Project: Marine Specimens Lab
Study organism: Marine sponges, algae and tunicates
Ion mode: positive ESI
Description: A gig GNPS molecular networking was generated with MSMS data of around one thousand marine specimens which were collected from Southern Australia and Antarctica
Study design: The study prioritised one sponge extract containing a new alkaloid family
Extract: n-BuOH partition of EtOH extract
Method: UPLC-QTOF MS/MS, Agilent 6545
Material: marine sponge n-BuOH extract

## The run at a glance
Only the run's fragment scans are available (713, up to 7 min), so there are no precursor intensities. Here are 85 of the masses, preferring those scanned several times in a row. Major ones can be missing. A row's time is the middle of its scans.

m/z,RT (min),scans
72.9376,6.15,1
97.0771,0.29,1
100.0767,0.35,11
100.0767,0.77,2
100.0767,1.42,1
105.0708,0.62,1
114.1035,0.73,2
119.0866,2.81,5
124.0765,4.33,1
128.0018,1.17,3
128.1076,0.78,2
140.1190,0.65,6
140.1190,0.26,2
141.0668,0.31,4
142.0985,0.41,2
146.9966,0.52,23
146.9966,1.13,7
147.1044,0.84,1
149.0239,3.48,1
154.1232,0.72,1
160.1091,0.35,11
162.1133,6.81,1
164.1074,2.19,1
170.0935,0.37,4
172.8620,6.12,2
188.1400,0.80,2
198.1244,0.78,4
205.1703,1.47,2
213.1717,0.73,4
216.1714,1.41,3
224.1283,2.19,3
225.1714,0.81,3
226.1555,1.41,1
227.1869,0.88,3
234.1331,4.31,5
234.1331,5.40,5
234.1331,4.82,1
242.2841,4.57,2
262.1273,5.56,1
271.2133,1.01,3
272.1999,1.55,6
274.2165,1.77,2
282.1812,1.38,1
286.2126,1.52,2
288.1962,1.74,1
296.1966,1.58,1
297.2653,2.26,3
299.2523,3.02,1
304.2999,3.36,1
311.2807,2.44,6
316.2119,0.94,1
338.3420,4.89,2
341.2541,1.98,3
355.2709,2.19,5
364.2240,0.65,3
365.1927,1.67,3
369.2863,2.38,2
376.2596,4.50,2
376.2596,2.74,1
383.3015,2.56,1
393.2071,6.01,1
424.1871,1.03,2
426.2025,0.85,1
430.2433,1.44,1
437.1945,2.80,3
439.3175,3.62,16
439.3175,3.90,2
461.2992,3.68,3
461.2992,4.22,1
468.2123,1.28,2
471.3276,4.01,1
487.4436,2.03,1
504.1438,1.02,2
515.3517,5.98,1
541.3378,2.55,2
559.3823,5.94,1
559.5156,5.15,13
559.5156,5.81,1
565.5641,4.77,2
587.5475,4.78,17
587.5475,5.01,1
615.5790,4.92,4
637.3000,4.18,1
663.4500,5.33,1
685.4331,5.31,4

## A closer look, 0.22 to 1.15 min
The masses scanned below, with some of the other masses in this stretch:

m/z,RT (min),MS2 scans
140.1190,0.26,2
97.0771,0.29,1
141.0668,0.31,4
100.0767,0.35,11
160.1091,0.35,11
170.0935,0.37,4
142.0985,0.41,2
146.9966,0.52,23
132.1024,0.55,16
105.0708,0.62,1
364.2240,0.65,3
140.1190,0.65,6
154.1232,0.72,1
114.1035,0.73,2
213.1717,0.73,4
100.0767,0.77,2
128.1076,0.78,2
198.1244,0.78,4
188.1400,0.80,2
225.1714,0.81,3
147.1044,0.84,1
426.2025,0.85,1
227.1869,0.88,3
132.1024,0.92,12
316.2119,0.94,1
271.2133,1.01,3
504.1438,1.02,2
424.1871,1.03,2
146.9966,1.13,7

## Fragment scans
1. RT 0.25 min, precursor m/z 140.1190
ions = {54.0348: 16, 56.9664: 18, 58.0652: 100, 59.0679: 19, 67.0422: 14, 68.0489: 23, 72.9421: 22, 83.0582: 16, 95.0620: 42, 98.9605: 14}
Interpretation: Ion formula probably C7H14N3+. Some main peaks are unassigned, so the spectrum may be mixed.

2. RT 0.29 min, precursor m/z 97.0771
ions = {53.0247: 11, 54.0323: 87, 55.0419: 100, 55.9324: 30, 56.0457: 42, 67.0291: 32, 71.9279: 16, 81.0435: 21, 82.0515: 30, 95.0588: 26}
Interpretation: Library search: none. Formula: undetermined. Low-mass fragments fit 67.0291 C3H3N2+.

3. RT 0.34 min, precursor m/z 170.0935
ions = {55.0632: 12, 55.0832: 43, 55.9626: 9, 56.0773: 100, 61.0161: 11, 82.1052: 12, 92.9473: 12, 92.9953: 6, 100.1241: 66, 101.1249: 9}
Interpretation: Ion formula probably C10H13NNa+. This ion alone may not settle the call. Some main peaks are unassigned, so the spectrum may be mixed.

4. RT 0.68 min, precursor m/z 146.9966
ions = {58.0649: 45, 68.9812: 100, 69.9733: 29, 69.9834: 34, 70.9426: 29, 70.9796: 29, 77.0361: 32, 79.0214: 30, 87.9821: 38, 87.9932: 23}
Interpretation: Reads as inorganic or metal-containing ion. A better scan would help confirm this.

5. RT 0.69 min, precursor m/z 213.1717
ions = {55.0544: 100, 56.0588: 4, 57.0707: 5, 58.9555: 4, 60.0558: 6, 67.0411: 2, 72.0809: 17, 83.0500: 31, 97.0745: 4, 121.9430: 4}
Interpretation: C10H21N4O+; most likely C10H20N4O as [M+H]+. No structure assigned.
Possible structures for C10H20N4O [M+H]+ (probability):
  0.13 CC(C)=CC(=O)NCCCCNC(=N)N (in silico)
  0.09 CC=C(C)C(=O)NCCCCNC(=N)N (in silico)
  0.78 none of these
Assigned peaks:
  97.0745 C5H9N2+ loss of C5H12N2O
  83.0500 C5H7O+ loss of C5H14N4
  72.0809 C4H10N+ loss of C6H11N3O
  57.0707 C4H9+ loss of C6H12N4O
  55.0544 C4H7+ loss of C6H14N4O

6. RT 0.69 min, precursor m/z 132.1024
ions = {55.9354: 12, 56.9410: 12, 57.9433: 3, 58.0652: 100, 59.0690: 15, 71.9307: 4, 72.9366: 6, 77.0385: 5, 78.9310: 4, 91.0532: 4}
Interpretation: C6H14NO2+; most likely C6H13NO2 as [M+H]+. No structure assigned.
Assigned peaks:
  58.0652 C3H8N+ loss of C3H6O2

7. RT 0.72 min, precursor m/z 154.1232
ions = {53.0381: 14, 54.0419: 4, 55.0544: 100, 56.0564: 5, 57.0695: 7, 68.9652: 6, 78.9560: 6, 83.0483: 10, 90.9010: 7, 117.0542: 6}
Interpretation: Ion formula probably C9H16NO+.
Assigned peaks:
  83.0483 C5H7O+ loss of C4H9N
  57.0695 C4H9+ loss of C5H7NO
  55.0544 C4H7+ loss of C5H9NO
  53.0381 C4H5+ loss of C5H11NO

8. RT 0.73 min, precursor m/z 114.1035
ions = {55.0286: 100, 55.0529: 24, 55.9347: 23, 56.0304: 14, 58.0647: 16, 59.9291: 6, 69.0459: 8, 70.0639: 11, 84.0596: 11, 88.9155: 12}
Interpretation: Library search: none. Formula: undetermined. Low-mass fragments fit 69.0459 C3H5N2+, 58.0647 C3H8N+, 55.0529 C4H7+, 55.0286 C2H3N2+.

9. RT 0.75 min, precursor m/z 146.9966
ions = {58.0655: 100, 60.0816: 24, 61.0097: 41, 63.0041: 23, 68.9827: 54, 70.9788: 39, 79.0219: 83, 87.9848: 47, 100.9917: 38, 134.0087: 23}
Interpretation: Reads as inorganic or metal-containing ion. A better scan would help confirm this.

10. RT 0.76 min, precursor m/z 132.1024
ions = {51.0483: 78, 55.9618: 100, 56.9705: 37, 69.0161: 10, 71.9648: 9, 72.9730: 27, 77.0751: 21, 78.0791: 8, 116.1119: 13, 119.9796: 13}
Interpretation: Ion formula probably C6H14NO2+. A better scan would help confirm this. Some main peaks are unassigned, so the spectrum may be mixed.

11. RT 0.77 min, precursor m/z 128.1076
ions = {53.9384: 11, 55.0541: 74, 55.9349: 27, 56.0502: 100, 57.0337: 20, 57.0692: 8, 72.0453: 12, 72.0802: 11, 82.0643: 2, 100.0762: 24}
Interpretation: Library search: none. Ranked ion formulas (unconfirmed): C7H14NO+, score 0.35. Precursor loses C2H4 to 100.0762, C4H8 to 72.0453. Low-mass fragments fit 72.0802 C4H10N+, 72.0453 C3H6NO+, 57.0692 C4H9+, 57.0337 C3H5O+, 56.0502 C3H6N+, 55.0541 C4H7+.

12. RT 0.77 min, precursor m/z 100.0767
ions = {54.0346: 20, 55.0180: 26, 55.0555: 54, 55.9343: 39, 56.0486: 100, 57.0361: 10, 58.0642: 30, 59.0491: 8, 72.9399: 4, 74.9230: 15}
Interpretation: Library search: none. Formula: undetermined. Precursor loses CH3NO to 55.0555, C2H7N to 55.0180, C2H6O to 54.0346. Low-mass fragments fit 59.0491 C3H7O+, 58.0642 C3H8N+, 56.0486 C3H6N+, 55.0555 C4H7+, 55.0180 C3H3O+, 54.0346 C3H4N+.

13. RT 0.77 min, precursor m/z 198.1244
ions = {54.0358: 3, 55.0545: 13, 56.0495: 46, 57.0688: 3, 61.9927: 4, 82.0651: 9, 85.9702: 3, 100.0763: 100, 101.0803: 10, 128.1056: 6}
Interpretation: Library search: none. Ranked ion formulas (unconfirmed): C7H21NO3P+, score 0.40. Low-mass fragments fit 82.0651 C5H8N+, 56.0495 C3H6N+, 55.0545 C4H7+.

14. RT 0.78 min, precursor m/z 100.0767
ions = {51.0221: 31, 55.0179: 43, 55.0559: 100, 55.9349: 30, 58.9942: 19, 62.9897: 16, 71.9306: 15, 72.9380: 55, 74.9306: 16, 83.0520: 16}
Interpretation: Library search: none. Formula: undetermined. Precursor loses CH3NO to 55.0559. Low-mass fragments fit 55.0179 C3H3O+.

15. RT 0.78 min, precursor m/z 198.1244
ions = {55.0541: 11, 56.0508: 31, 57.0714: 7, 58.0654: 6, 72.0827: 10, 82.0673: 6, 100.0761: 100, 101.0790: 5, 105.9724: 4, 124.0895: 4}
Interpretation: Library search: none. Ranked ion formulas (unconfirmed): C7H21NO3P+, score 0.51. If C7H21NO3P+: assigned ions: 58.0654 C3H8N+, 56.0508 C3H6N+, 55.0541 C4H7+.

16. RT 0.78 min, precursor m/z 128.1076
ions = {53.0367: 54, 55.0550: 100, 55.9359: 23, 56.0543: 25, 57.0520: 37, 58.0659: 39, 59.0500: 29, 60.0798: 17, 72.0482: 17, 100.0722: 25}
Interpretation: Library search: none. Formula: undetermined. Low-mass fragments fit 60.0798 C3H10N+, 59.0500 C3H7O+, 58.0659 C3H8N+, 55.0550 C4H7+.

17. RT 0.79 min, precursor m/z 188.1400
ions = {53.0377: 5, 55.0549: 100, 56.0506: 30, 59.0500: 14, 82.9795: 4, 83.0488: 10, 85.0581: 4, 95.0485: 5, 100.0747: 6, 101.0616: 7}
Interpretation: C8H18N3O2+; most likely C8H17N3O2 as [M+H]+. No structure assigned.
Possible structures for C8H17N3O2 [M+H]+ (probability):
  0.10 5-[[amino(ethylamino)methylidene]amino]pentanoic acid, CCNC(N)=NCCCCC(=O)O
  0.90 none of these
Assigned peaks:
  100.0747 C5H10NO+ loss of C3H8N2O
  95.0485 C6H7O+
  83.0488 C5H7O+ loss of C3H11N3O
  59.0500 C3H7O+ loss of C5H11N3O
  56.0506 C3H6N+ loss of C5H12N2O2
  55.0549 C4H7+ loss of C4H11N3O2
  53.0377 C4H5+ loss of C4H13N3O2

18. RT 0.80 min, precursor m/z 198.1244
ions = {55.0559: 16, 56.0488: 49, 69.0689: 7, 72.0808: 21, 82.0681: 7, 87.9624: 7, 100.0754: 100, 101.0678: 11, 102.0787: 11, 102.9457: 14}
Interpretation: Ion formula probably C12H17NNa+. This ion alone may not settle the call. Some main peaks are unassigned, so the spectrum may be mixed.

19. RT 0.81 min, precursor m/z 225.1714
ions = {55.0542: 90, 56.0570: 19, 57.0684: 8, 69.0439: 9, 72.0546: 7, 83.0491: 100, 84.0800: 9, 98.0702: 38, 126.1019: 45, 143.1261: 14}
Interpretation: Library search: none. Ranked ion formulas (unconfirmed): C11H21N4O+, score 0.12. Low-mass fragments fit 84.0800 C5H10N+, 72.0546 C2H6N3+, 69.0439 C3H5N2+.

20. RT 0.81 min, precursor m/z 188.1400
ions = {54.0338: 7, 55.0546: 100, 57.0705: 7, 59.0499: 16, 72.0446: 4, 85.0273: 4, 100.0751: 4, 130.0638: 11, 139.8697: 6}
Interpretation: C8H18N3O2+; most likely C8H17N3O2 as [M+H]+. No structure assigned. A better scan would help confirm this.
Assigned peaks:
  100.0751 C5H10NO+ loss of C3H8N2O
  72.0446 C3H6NO+ loss of C5H12N2O
  59.0499 C3H7O+ loss of C5H11N3O
  57.0705 C4H9+ loss of C4H9N3O2
  55.0546 C4H7+ loss of C4H11N3O2
  54.0338 C3H4N+ loss of C5H14N2O2

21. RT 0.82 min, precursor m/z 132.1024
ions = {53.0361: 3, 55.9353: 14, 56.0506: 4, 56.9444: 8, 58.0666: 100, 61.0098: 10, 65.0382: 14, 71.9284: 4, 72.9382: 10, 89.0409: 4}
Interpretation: Ion formula probably C6H14NO2+. A better scan would help confirm this.

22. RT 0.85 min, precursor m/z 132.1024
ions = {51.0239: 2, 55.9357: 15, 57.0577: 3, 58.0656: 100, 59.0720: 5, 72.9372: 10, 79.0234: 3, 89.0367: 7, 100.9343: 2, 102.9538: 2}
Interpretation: C6H14NO2+; most likely C6H13NO2 as [M+H]+. No structure assigned.
Assigned peaks:
  58.0656 C3H8N+ loss of C3H6O2

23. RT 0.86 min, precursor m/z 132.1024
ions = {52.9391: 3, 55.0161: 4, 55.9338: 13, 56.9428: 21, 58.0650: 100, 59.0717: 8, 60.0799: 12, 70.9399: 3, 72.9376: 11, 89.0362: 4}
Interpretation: C6H14NO2+; most likely C6H13NO2 as [M+H]+. No structure assigned.
Assigned peaks:
  60.0799 C3H10N+ loss of C3H4O2
  58.0650 C3H8N+ loss of C3H6O2

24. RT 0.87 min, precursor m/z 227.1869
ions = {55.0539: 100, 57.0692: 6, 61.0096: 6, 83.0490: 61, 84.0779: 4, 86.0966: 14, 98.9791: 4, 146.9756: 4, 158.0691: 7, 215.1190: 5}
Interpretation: C11H23N4O+; most likely C11H22N4O as [M+H]+. No structure assigned.
Assigned peaks:
  86.0966 C5H12N+ loss of C6H11N3O
  83.0490 C5H7O+ loss of C6H16N4
  57.0692 C4H9+ loss of C7H14N4O
  55.0539 C4H7+ loss of C7H16N4O

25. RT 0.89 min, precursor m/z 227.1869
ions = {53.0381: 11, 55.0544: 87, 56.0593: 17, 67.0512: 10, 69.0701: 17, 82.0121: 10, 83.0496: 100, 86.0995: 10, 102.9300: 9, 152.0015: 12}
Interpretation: C11H23N4O+; most likely C11H22N4O as [M+H]+. No structure assigned. A better scan would help confirm this.
Assigned peaks:
  83.0496 C5H7O+ loss of C6H16N4
  69.0701 C5H9+ loss of C6H14N4O
  55.0544 C4H7+ loss of C7H16N4O
  53.0381 C4H5+ loss of C7H18N4O

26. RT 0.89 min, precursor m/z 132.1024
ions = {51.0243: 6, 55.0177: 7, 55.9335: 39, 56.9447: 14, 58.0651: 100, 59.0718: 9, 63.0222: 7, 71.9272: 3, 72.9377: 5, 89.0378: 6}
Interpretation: C6H14NO2+; most likely C6H13NO2 as [M+H]+. No structure assigned.
Assigned peaks:
  63.0222 C5H3+
  58.0651 C3H8N+ loss of C3H6O2
  55.0177 C3H3O+
  51.0243 C4H3+

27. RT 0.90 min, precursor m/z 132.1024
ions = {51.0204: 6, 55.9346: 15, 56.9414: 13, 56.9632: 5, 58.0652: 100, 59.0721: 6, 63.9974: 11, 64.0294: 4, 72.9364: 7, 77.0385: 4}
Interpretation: C6H14NO2+; most likely C6H13NO2 as [M+H]+. No structure assigned.
Assigned peaks:
  58.0652 C3H8N+ loss of C3H6O2

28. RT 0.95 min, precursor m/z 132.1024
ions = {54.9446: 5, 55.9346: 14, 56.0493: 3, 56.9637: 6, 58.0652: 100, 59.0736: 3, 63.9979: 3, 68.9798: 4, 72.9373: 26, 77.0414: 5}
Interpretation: C6H14NO2+; most likely C6H13NO2 as [M+H]+. No structure assigned.
Assigned peaks:
  58.0652 C3H8N+ loss of C3H6O2

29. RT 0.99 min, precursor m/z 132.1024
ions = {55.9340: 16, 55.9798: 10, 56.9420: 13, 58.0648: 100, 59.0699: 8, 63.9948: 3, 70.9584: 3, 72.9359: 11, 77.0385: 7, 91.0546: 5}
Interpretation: C6H14NO2+; most likely C6H13NO2 as [M+H]+. No structure assigned.
Assigned peaks:
  58.0648 C3H8N+ loss of C3H6O2

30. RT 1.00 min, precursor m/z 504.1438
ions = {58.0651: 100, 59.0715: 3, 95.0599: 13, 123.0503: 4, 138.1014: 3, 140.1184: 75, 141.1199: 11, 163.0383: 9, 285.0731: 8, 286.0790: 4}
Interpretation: Ion formula probably C23H26N3O8S+.
Possible structures for C23H25N3O8S [M+H]+ (probability):
  0.44 CN(C)CCc1cn(C(c2ccc(O)c(O)c2)C2Oc3ccc(C=COS(=O)(=O)O)cc3O2)cn1
  0.56 none of these
Assigned peaks:
  163.0383 C9H7O3+
  140.1184 C7H14N3+
  95.0599 C5H7N2+
  58.0651 C3H8N+

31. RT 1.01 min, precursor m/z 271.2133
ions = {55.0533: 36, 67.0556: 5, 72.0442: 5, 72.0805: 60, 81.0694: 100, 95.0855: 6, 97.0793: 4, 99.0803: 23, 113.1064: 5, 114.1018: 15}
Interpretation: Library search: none. Ranked ion formulas (unconfirmed): C13H27N4O2+, score 0.12. Low-mass fragments fit 95.0855 C7H11+, 72.0805 C4H10N+, 55.0533 C4H7+.

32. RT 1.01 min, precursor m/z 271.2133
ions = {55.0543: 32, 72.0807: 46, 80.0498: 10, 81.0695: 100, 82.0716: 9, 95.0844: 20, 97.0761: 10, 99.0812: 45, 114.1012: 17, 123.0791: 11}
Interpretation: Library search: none. Ranked ion formulas (unconfirmed): C13H27N4O2+, score 0.09. Low-mass fragments fit 114.1012 C5H12N3+, 97.0761 C5H9N2+, 80.0498 C5H6N+, 72.0807 C4H10N+, 55.0543 C4H7+.

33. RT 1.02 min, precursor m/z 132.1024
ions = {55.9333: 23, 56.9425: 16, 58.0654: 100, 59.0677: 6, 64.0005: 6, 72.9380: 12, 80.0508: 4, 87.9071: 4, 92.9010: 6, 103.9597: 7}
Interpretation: C6H14NO2+; most likely C6H13NO2 as [M+H]+. No structure assigned.
Assigned peaks:
  80.0508 C5H6N+
  58.0654 C3H8N+ loss of C3H6O2

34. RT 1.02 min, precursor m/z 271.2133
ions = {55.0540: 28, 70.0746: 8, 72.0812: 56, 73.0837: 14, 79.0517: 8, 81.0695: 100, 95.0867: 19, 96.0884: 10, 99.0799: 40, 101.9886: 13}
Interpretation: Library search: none. Formula: undetermined. Low-mass fragments fit 95.0867 C7H11+, 72.0812 C4H10N+, 55.0540 C4H7+.

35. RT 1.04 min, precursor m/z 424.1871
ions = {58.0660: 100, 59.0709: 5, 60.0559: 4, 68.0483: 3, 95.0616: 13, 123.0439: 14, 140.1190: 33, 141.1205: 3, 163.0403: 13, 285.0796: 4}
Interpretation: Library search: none. Formula: undetermined. Low-mass fragments fit 95.0616 C5H7N2+, 58.0660 C3H8N+.

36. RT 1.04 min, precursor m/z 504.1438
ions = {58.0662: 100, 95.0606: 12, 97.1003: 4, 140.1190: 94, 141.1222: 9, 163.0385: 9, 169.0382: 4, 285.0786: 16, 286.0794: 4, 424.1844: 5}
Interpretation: Ion formula probably C23H26N3O8S+.
Possible structures for C23H25N3O8S [M+H]+ (probability):
  0.44 CN(C)CCc1cn(C(c2ccc(O)c(O)c2)C2Oc3ccc(C=COS(=O)(=O)O)cc3O2)cn1
  0.56 none of these
Assigned peaks:
  424.1844 C23H26N3O5+ loss of SO3
  285.0786 C13H17O5S+
  163.0385 C9H7O3+
  140.1190 C7H14N3+
  95.0606 C5H7N2+
  58.0662 C3H8N+

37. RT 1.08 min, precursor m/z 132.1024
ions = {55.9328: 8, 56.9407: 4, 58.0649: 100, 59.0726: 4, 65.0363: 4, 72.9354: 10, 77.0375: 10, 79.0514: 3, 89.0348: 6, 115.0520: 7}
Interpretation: C6H14NO2+; most likely C6H13NO2 as [M+H]+. No structure assigned.
Assigned peaks:
  58.0649 C3H8N+ loss of C3H6O2

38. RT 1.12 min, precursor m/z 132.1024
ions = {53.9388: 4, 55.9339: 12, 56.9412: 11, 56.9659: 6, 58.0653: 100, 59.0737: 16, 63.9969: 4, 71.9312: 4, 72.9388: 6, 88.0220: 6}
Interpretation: C6H14NO2+; most likely C6H13NO2 as [M+H]+. No structure assigned.
Assigned peaks:
  58.0653 C3H8N+ loss of C3H6O2

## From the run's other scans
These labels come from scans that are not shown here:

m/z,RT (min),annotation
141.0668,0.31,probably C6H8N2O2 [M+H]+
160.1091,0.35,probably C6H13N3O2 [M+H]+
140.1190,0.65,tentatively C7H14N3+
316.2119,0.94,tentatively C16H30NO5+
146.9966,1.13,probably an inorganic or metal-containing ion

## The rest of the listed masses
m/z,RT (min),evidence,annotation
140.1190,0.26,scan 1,tentatively C7H14N3+ (the spectrum may be mixed)
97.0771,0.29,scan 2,no label
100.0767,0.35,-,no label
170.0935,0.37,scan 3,tentatively C10H13NNa+ (the spectrum may be mixed)
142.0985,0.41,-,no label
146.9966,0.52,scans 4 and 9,probably an inorganic or metal-containing ion
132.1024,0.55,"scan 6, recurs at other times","probably C6H13NO2 [M+H]+ (perhaps background, or a peak's tail)"
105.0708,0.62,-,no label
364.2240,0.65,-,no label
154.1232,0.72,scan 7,tentatively C9H16NO+
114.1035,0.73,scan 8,no label
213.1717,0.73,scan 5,probably C10H20N4O [M+H]+
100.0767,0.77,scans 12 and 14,no label
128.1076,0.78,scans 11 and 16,no label
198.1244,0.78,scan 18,tentatively C12H17NNa+ (the spectrum may be mixed)
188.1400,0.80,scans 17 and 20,probably C8H17N3O2 [M+H]+
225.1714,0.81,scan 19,no label
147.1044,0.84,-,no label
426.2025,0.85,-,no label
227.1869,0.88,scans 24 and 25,probably C11H22N4O [M+H]+
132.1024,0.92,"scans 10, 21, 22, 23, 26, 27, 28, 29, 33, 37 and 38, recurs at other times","probably C6H13NO2 [M+H]+ (perhaps background, or a peak's tail)"
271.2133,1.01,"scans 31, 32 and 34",no label
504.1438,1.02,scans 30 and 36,tentatively C23H26N3O8S+
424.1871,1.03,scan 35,no label